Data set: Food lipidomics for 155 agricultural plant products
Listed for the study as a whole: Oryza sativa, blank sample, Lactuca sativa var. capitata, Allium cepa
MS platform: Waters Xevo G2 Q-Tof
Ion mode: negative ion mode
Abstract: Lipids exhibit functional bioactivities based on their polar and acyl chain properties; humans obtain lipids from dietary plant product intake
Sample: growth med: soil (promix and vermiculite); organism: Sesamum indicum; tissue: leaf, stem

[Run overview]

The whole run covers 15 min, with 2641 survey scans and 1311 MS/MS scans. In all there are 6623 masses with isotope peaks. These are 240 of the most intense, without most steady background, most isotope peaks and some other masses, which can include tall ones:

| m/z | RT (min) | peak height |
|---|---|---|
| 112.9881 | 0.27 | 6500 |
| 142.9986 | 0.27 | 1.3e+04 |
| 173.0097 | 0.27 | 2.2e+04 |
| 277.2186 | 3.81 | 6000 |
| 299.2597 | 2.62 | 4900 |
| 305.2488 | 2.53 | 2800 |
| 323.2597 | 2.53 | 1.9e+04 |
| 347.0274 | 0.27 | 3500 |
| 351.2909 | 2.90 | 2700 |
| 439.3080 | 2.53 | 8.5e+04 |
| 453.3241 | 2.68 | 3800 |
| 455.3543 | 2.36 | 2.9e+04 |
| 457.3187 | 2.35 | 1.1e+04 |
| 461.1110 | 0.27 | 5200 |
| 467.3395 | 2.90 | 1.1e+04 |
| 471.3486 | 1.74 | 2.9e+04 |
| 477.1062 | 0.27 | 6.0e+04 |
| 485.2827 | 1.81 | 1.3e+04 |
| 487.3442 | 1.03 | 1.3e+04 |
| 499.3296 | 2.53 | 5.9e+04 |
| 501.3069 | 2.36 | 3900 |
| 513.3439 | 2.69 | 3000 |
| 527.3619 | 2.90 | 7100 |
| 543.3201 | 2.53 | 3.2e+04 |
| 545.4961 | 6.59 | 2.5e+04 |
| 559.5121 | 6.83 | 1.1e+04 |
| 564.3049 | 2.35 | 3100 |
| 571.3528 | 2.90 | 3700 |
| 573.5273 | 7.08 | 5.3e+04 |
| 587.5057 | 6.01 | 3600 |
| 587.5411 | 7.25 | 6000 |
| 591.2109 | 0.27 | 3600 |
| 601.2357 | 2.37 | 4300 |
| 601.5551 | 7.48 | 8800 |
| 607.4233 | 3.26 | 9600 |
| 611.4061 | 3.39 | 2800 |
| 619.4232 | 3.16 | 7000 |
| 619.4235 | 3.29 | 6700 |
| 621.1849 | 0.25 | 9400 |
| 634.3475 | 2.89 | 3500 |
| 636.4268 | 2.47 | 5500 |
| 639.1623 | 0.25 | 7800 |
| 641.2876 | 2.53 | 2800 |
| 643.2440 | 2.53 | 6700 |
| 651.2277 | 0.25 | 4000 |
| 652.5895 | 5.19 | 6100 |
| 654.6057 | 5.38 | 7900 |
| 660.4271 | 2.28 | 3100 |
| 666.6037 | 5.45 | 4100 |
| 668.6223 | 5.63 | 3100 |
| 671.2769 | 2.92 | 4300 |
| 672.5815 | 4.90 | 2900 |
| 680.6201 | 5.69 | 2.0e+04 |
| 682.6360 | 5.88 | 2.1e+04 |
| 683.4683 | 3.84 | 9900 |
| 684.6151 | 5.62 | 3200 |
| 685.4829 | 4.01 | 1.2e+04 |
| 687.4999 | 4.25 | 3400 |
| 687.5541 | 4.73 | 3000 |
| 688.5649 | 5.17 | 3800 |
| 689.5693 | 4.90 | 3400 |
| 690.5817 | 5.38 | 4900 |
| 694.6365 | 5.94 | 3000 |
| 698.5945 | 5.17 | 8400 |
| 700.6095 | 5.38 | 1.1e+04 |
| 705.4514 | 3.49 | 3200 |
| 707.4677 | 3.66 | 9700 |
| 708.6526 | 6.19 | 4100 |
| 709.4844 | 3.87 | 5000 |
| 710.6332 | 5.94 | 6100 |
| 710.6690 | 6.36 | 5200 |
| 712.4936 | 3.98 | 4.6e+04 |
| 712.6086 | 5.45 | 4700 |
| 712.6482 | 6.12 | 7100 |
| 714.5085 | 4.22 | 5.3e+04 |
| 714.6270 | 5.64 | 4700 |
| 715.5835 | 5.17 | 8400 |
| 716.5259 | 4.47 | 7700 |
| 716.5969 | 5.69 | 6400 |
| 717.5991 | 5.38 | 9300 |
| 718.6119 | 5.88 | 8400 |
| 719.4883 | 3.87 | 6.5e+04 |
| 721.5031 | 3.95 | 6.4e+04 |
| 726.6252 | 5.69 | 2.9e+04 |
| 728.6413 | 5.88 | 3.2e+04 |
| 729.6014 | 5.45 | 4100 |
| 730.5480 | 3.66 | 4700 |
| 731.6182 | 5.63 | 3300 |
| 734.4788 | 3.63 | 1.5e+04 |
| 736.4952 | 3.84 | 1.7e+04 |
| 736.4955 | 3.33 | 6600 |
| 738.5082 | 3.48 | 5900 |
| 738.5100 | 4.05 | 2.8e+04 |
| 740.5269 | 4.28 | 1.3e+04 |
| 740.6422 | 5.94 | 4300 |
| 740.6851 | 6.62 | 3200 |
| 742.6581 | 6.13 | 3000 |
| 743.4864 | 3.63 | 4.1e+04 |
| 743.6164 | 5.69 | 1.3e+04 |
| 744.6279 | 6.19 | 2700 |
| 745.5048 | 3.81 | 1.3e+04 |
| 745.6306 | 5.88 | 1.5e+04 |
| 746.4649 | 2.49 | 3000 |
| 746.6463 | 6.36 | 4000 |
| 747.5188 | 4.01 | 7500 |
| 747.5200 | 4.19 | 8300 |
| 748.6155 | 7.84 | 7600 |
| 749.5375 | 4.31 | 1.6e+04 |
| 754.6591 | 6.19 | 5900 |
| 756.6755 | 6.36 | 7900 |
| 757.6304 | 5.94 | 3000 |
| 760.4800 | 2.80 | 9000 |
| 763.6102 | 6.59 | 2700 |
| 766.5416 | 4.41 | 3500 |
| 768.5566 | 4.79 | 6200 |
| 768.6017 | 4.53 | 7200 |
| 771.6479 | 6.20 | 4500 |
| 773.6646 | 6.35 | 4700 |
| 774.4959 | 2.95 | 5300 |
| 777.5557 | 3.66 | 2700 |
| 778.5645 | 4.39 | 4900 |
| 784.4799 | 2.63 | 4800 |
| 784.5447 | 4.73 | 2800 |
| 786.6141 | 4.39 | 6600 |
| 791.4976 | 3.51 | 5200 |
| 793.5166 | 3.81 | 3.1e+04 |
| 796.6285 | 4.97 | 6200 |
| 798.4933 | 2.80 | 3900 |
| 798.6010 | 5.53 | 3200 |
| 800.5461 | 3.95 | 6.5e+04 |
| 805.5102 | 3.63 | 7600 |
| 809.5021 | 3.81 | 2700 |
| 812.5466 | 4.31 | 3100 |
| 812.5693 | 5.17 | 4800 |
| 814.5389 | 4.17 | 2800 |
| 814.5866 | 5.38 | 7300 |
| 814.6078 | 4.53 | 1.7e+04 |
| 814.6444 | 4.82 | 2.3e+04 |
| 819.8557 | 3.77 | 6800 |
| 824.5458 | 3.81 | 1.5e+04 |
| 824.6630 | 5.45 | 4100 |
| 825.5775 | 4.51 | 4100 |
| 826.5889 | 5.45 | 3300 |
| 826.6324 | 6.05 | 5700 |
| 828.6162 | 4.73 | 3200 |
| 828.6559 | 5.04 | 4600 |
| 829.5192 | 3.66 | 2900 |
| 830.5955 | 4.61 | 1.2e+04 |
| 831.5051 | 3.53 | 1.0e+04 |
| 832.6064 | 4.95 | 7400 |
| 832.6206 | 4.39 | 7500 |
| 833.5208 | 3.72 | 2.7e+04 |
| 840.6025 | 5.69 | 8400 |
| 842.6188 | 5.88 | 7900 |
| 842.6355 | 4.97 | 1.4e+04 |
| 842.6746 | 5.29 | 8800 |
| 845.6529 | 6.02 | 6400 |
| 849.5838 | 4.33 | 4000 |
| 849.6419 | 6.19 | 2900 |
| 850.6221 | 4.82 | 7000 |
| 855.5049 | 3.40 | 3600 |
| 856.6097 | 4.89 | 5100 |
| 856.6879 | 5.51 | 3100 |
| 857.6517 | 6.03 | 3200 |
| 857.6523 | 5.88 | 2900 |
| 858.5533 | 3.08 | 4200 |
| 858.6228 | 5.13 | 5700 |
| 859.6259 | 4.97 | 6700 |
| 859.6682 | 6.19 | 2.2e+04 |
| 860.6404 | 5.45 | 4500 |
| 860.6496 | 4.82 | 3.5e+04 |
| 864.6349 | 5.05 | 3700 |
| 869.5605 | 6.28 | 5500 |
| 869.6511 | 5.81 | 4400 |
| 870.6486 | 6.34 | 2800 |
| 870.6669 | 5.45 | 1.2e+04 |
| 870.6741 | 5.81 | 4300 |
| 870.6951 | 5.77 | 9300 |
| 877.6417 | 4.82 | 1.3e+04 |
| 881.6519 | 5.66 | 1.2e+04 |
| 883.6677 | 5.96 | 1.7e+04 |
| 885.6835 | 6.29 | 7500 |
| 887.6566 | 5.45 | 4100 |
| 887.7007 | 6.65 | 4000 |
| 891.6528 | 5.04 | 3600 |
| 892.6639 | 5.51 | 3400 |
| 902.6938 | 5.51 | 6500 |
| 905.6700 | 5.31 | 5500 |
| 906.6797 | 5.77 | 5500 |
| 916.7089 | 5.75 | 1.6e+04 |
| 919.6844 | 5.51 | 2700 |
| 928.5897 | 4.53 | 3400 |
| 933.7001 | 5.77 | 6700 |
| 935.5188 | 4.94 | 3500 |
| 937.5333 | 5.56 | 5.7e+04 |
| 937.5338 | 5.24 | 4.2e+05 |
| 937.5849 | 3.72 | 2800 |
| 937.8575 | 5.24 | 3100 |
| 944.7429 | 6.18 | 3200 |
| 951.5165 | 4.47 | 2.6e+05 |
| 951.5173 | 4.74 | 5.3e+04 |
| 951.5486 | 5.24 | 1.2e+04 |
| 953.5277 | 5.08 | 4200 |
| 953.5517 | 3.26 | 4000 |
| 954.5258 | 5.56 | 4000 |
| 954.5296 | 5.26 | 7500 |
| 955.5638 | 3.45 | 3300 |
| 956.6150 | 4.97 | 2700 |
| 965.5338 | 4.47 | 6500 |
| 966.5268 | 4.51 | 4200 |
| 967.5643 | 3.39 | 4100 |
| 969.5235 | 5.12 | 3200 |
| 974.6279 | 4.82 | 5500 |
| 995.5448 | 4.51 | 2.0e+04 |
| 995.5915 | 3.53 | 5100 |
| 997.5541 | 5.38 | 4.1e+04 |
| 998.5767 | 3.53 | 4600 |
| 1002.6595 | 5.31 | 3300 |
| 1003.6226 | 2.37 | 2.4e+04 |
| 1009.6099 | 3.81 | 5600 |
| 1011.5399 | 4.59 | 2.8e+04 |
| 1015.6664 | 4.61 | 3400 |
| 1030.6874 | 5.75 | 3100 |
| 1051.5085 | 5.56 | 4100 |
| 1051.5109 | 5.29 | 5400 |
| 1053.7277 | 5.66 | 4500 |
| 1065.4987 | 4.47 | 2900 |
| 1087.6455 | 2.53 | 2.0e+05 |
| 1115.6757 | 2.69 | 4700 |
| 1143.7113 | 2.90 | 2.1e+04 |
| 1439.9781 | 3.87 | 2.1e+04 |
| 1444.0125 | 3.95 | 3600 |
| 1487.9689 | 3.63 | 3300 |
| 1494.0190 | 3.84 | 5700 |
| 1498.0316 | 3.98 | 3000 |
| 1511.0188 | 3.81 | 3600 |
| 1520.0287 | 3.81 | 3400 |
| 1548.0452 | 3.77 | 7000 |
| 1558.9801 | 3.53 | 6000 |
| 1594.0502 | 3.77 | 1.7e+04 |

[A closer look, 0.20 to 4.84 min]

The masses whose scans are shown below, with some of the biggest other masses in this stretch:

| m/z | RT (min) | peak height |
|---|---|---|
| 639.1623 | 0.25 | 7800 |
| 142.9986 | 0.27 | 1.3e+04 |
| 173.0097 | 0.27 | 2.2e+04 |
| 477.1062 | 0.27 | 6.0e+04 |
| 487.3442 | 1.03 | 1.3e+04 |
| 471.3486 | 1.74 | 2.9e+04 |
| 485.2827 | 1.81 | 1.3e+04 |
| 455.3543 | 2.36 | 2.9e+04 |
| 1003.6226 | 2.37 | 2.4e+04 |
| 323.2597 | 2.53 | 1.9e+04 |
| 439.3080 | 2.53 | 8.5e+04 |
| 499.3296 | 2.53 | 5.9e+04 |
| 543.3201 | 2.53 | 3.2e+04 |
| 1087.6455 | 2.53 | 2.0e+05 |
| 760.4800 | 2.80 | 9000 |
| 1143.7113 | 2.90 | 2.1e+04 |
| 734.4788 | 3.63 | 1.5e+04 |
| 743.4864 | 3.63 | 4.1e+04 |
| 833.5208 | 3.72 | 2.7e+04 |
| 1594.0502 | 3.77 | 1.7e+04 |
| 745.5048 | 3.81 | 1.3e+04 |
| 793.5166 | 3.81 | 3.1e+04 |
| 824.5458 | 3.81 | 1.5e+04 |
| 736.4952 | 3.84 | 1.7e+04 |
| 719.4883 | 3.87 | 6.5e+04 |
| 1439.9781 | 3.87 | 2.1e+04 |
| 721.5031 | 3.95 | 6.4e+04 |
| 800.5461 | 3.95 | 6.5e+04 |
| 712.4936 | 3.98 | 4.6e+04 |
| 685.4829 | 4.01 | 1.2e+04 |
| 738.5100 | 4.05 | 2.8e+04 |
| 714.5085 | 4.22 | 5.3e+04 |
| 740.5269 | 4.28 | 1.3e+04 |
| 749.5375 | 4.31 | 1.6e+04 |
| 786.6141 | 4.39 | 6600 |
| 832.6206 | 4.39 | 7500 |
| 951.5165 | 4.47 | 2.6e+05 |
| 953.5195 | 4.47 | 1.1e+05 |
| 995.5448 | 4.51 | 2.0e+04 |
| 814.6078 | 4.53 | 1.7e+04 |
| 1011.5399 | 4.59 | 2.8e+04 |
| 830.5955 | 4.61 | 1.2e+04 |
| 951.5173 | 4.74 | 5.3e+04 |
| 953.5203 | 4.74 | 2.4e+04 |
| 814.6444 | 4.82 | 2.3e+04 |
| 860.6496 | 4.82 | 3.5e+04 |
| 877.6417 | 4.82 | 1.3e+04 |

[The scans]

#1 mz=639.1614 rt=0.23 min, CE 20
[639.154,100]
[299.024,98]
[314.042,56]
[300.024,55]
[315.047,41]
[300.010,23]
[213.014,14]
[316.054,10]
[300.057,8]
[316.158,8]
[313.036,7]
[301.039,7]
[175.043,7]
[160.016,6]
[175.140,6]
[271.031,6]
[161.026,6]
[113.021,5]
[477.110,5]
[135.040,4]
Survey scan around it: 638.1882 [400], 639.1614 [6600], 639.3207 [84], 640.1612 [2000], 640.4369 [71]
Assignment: Ion C28H31O17-, likely [M-H]- of C28H32O17; structure open.
Structure candidates for C28H32O17 [M-H]-, most likely first: COc1cc2oc(-c3ccc(O)c(O)c3)cc(=O)c2c(O)c1OC1OC(CO)C(O)C(O)C1OC1OC(CO)C(O)C(O)C1O: 0.06; COc1cc(O)c2c(=O)c(O)c(-c3ccc(O)cc3)oc2c1OC1OC(CO)C(O)C(O)C1OC1OC(CO)C(O)C(O)C1O: 0.04; not listed: 0.90
Annotated peaks: 271.031 C7H11O11-; 299.024 C8H11O12-; 301.039 C8H13O12-; 313.036 C16H9O7-; 639.154 precursor

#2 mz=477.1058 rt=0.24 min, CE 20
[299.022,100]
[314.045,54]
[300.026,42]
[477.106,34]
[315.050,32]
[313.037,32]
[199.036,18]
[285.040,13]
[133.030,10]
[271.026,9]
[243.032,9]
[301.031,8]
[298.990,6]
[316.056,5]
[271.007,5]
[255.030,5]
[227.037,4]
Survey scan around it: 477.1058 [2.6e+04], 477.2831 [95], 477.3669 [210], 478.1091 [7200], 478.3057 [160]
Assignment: Level 2: Nepitrin | C22H22O12 | [M-H]- | COc1c(OC2OC(CO)C(O)C(O)C2O)cc2oc(-c3ccc(O)c(O)c3)cc(=O)c2c1O A positional isomer or stereoisomer could give the same spectrum.
Annotated peaks: 133.030 C8H5O2-; 227.037 C13H7O4-; 243.032 C13H7O5-; 285.040 C15H9O6-; 313.037 C16H9O7-; 315.050 C16H11O7-; 477.106 precursor

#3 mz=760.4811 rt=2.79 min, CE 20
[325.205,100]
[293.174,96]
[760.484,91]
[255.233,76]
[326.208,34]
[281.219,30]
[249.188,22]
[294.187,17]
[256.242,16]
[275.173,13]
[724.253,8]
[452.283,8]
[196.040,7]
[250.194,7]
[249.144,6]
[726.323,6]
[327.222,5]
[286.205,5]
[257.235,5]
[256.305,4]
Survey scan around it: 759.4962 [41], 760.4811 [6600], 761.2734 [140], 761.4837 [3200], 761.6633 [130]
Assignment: Ion C39H71NO11P-, likely [M-H]- of C39H72NO11P; structure open.
Annotated peaks: 249.188 C16H25O2-; 255.233 C16H31O2-; 286.205 C15H28NO4-; 294.187 C20H24NO-; 452.283 C21H43NO7P-; 760.484 precursor

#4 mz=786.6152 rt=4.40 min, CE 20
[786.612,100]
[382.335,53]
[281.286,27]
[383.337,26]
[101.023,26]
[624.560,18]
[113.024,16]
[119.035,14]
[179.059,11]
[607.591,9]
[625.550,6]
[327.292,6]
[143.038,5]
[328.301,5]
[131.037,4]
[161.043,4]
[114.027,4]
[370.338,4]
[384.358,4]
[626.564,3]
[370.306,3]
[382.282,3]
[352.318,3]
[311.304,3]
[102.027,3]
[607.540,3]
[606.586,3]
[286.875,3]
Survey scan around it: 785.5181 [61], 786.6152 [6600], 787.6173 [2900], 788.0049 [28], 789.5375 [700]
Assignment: Likely the lipid HexCer 38:1;O4 (C44H85NO10, [M-H]-).
Annotated peaks: 113.024 C5H5O3-; 119.035 C4H7O4-; 281.286 C19H37O-; 327.292 C20H39O3-; 328.301 C23H38N-; 382.282 C18H40NO7-; 382.335 C23H44NO3-; 606.586 C39H76NO3-; 624.560 C38H74NO5-; 786.612 precursor

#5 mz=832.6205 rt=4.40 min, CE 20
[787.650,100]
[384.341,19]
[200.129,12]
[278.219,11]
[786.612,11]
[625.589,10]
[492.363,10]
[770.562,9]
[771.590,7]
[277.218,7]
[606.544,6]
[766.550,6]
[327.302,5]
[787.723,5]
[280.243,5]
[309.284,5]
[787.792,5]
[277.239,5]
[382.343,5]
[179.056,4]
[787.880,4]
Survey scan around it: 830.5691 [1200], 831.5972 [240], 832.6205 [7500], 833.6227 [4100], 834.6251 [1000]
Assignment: Appears at about the same time as scan 4, and the two masses fit one molecule, C44H85NO10, as [M-H]- there and [M+HCOO]- here. That would make the ion C45H86NO12-.

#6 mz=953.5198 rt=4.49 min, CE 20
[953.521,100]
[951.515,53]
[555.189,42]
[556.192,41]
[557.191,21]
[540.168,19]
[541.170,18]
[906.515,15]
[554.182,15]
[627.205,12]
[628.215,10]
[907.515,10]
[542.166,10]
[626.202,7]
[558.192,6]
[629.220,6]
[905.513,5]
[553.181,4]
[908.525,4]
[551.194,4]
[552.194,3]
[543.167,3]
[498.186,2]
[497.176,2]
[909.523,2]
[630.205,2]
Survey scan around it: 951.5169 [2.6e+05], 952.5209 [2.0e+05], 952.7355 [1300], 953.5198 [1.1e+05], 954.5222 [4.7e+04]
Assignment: Losses from the precursor: CH2O2 to 907.515, CH4S to 905.513.

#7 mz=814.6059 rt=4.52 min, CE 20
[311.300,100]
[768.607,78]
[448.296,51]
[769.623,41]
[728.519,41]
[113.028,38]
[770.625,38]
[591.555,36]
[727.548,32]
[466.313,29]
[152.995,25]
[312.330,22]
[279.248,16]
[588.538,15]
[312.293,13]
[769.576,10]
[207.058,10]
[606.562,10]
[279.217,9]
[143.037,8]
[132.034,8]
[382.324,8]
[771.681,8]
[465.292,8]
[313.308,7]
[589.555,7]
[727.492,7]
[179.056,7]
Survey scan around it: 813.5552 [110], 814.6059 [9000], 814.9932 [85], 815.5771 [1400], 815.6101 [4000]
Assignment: Composition C45H84NO11-; not identified further. Class: Sphingolipids. A better scan would help confirm this.
Annotated peaks: 143.037 C6H7O4-; 179.056 C6H11O6-; 279.217 C14H31O5-; 312.293 C19H38NO2-; 312.330 C20H42NO-; 448.296 C22H42NO8-; 588.538 C38H70NO3-; 589.555 C39H73O3-; 591.555 C42H71O-; 606.562 C42H72NO-; 768.607 C44H82NO9- (loss of CH2O2)

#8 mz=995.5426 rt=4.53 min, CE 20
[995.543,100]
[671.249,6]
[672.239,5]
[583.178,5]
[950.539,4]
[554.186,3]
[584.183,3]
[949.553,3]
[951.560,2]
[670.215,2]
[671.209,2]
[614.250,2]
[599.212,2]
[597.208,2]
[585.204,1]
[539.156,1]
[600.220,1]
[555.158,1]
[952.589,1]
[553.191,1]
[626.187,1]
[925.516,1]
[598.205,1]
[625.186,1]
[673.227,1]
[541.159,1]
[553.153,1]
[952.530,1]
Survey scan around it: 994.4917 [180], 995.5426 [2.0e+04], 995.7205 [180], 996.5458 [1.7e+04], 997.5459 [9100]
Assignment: Losses from the precursor: HNCO to 952.530.

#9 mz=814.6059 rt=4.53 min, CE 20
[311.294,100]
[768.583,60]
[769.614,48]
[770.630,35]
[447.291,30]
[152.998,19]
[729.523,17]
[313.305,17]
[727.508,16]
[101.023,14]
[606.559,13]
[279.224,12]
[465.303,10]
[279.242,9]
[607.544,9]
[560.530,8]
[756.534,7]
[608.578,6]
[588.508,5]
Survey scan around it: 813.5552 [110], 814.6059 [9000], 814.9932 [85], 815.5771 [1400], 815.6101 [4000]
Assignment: Composition C45H84NO11-; not identified further. Class: Sphingolipids. A better scan would help confirm this.
Annotated peaks: 311.294 C20H39O2-; 447.291 C30H39O3-; 560.530 C33H70NO5-; 606.559 C42H72NO-; 607.544 C42H71O2-; 608.578 C42H74NO-; 727.508 C40H71O11- (loss of C5H13N); 729.523 C40H73O11- (loss of C5H11N); 756.534 C41H74NO11- (loss of C4H10)

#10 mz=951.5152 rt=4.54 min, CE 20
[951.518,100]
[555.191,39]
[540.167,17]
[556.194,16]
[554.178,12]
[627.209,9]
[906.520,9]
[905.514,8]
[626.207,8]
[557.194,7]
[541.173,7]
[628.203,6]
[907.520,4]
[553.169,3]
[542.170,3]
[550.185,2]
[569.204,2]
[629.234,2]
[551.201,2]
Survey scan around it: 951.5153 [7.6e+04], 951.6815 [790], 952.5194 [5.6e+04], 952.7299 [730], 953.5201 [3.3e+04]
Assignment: Losses from the precursor: CO2 to 907.520, CH2O2 to 905.514.

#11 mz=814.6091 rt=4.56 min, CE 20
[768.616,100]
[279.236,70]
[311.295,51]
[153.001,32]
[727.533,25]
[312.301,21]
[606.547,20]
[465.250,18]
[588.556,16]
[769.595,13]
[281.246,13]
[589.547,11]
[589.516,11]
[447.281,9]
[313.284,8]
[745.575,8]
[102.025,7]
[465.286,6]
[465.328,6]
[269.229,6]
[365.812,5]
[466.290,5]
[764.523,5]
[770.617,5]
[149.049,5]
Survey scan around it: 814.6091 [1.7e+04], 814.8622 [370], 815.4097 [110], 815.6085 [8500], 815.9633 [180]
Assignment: Composition C45H84NO11-; not identified further. Class: Sphingolipids. A better scan would help confirm this.
Annotated peaks: 269.229 C20H29-; 279.236 C18H31O2-; 311.295 C20H39O2-; 589.516 C38H69O4-; 589.547 C35H73O6-; 606.547 C38H72NO4-; 727.533 C41H75O10- (loss of C4H9NO); 770.617 C44H84NO9- (loss of CO2)

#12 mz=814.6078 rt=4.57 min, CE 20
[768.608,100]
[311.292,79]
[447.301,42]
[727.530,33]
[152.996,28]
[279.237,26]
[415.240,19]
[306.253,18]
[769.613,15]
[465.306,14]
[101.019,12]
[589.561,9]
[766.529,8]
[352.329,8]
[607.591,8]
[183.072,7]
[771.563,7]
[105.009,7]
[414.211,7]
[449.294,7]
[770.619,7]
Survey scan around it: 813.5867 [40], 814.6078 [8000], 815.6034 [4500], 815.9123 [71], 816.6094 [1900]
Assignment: Composition C45H84NO11-; not identified further. Class: Sphingolipids. A better scan would help confirm this.
Annotated peaks: 465.306 C23H45O9-; 589.561 C39H73O3-; 768.608 C44H82NO9- (loss of CH2O2); 770.619 C44H84NO9- (loss of CO2); 771.563 C43H79O11- (loss of C2H5N)

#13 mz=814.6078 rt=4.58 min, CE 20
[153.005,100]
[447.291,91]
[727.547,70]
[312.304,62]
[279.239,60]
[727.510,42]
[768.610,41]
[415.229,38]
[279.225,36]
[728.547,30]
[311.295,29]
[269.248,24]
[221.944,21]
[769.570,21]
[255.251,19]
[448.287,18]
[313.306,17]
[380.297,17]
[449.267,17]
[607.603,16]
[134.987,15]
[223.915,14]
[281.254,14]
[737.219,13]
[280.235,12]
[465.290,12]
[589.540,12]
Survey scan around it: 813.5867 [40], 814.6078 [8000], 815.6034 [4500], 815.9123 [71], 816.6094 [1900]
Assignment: Best ion formula, uncertain: C45H84NO11-. A better scan would help confirm this.
Annotated peaks: 269.248 C17H33O2-; 311.295 C20H39O2-; 380.297 C26H38NO-; 415.229 C28H31O3-; 447.291 C30H39O3-; 607.603 C40H79O3-; 728.547 C44H74NO7-

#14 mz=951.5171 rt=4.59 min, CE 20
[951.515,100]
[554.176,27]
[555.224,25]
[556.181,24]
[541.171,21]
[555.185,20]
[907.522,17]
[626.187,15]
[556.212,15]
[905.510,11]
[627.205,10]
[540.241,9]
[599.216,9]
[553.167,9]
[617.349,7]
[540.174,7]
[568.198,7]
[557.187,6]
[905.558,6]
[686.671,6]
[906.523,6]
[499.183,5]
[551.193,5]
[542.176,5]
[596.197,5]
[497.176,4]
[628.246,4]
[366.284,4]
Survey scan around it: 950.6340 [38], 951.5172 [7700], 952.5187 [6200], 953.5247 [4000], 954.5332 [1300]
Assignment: Losses from the precursor: CO2 to 907.522, CH2O2 to 905.510.

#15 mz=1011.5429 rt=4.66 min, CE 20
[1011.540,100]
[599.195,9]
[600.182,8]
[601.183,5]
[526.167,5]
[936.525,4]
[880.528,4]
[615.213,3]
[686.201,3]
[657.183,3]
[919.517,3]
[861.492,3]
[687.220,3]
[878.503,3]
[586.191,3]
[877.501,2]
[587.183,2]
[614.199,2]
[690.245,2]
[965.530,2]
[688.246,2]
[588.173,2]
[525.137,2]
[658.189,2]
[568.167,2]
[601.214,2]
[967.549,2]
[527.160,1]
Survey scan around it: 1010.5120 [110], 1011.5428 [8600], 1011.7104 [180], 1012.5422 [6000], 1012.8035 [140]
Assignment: Losses from the precursor: CO2 to 967.549, CH2O2 to 965.530.

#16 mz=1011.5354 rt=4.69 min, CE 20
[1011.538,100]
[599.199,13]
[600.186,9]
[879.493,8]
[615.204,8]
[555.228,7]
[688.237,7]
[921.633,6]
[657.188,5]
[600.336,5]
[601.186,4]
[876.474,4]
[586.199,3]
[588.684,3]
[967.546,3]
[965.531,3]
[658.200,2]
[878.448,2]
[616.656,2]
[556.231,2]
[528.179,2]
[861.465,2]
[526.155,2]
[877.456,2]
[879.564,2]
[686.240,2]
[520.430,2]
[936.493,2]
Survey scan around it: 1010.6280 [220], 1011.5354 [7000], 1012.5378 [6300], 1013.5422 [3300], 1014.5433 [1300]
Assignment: Losses from the precursor: CO2 to 967.546, CH2O2 to 965.531, C5H8O4 to 879.493.

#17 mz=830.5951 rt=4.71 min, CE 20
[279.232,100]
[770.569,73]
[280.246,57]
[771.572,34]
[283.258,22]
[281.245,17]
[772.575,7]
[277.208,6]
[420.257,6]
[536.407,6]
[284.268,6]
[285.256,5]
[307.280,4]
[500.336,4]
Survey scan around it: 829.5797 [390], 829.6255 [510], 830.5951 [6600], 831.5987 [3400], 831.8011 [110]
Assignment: Tentatively the lipid PC 36:2 (C44H84NO8P, [M+HCOO]-).
Annotated peaks: 279.232 C18H31O2-; 500.336 C23H51NO8P-; 536.407 C28H59NO6P-; 770.569 C43H81NO8P- (loss of C2H4O2)

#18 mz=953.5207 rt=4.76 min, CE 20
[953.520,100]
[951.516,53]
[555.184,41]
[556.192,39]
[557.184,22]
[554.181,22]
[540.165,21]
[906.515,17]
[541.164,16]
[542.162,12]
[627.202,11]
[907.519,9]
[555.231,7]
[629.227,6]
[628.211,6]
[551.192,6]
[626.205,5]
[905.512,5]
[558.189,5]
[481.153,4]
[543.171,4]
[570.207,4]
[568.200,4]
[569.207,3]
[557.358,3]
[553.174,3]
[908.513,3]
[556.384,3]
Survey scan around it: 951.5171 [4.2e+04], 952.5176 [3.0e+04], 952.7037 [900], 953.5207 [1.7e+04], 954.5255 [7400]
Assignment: Losses from the precursor: CH2O2 to 907.519, CH4S to 905.512.

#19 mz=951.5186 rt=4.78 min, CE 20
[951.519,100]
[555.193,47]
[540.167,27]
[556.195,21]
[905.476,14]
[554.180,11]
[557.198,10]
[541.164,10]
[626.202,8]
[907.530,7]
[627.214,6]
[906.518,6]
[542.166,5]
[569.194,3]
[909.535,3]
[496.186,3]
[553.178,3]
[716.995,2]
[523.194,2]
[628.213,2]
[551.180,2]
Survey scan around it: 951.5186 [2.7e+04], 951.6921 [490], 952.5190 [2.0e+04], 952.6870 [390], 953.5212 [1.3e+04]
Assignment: Losses from the precursor: CO2 to 907.530, C2H6O to 905.476.

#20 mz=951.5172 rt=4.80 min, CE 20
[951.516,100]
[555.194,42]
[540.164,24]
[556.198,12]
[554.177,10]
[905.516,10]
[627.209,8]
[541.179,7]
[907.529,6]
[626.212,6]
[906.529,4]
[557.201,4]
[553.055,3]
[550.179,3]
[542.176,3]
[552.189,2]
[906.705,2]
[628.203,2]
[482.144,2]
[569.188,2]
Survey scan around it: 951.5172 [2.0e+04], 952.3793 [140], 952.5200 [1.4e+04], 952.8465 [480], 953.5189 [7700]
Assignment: Losses from the precursor: CO2 to 907.529, CH2O2 to 905.516.

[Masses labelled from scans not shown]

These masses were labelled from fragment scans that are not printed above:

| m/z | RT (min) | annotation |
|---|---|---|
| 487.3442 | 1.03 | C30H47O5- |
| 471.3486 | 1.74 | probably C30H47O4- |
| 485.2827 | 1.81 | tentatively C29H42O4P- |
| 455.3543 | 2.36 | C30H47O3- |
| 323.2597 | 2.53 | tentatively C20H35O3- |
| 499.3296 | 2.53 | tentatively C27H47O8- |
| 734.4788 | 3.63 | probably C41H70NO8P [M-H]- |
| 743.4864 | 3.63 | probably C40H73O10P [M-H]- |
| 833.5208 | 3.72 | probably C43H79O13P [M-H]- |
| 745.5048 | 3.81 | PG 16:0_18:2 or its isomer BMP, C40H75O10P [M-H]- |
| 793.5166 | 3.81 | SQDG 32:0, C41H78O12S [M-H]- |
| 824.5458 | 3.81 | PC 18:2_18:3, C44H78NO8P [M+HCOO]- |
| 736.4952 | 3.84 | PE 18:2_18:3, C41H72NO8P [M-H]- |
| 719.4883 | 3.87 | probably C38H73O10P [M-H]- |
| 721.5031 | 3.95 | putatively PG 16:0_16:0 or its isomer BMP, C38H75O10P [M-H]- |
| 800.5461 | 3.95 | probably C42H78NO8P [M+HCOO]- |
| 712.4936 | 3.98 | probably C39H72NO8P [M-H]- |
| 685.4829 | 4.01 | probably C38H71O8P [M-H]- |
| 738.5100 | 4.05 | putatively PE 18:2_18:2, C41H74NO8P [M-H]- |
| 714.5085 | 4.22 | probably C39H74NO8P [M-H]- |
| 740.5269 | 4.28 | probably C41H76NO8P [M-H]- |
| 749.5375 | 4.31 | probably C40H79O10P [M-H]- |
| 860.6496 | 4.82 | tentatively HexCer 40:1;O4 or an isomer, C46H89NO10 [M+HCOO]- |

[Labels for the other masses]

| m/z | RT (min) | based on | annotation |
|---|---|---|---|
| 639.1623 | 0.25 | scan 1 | probably C28H32O17 [M-H]- |
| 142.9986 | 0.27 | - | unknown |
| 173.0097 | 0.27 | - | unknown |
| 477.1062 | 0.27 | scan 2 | putatively Nepitrin or an isomer, C22H22O12 [M-H]- |
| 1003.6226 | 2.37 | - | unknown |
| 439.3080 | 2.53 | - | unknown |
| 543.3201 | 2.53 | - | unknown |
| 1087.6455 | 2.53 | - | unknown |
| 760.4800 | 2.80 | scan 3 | probably C39H72NO11P [M-H]- |
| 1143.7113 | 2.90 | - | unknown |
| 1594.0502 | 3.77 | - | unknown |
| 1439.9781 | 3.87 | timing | probably [2M-H]- of the molecule that gives 719.4883 (C38H73O10P) |
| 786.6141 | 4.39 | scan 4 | likely HexCer 38:1;O4, C44H85NO10 [M-H]- |
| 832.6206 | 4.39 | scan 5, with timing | probably [M+HCOO]- of the molecule that gives 786.6141 (likely HexCer 38:1;O4) |
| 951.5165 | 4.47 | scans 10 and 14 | unknown |
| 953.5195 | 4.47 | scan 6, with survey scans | probably an isotope peak of 951.5165 |
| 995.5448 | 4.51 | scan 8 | unknown |
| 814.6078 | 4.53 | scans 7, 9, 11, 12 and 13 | probably C45H84NO11- |
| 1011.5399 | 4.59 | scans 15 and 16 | unknown |
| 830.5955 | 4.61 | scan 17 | tentatively PC 36:2, C44H84NO8P [M+HCOO]- |
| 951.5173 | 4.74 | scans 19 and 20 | unknown |
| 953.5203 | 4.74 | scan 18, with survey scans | probably an isotope peak of 951.5173 |
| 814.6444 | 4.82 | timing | probably [M-H]- of the molecule that gives 860.6496 (tentatively HexCer 40:1;O4 or an isomer) |
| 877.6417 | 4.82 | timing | probably [M+NO3]- of the molecule that gives 860.6496 (tentatively HexCer 40:1;O4 or an isomer) |

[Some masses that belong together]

- At 3.87 min, 2 masses probably come from one molecule, C38H73O10P: 719.4883 [M-H]- and 1439.9781 [2M-H]-.
- At 4.39 min, 2 masses probably come from one molecule, likely HexCer 38:1;O4 (C44H85NO10): 786.6141 [M-H]- and 832.6206 [M+HCOO]-.
- At 4.82 min, 3 masses probably come from one molecule, tentatively HexCer 40:1;O4 or an isomer (C46H89NO10): 860.6496 [M+HCOO]-, 814.6444 [M-H]- and 877.6417 [M+NO3]-.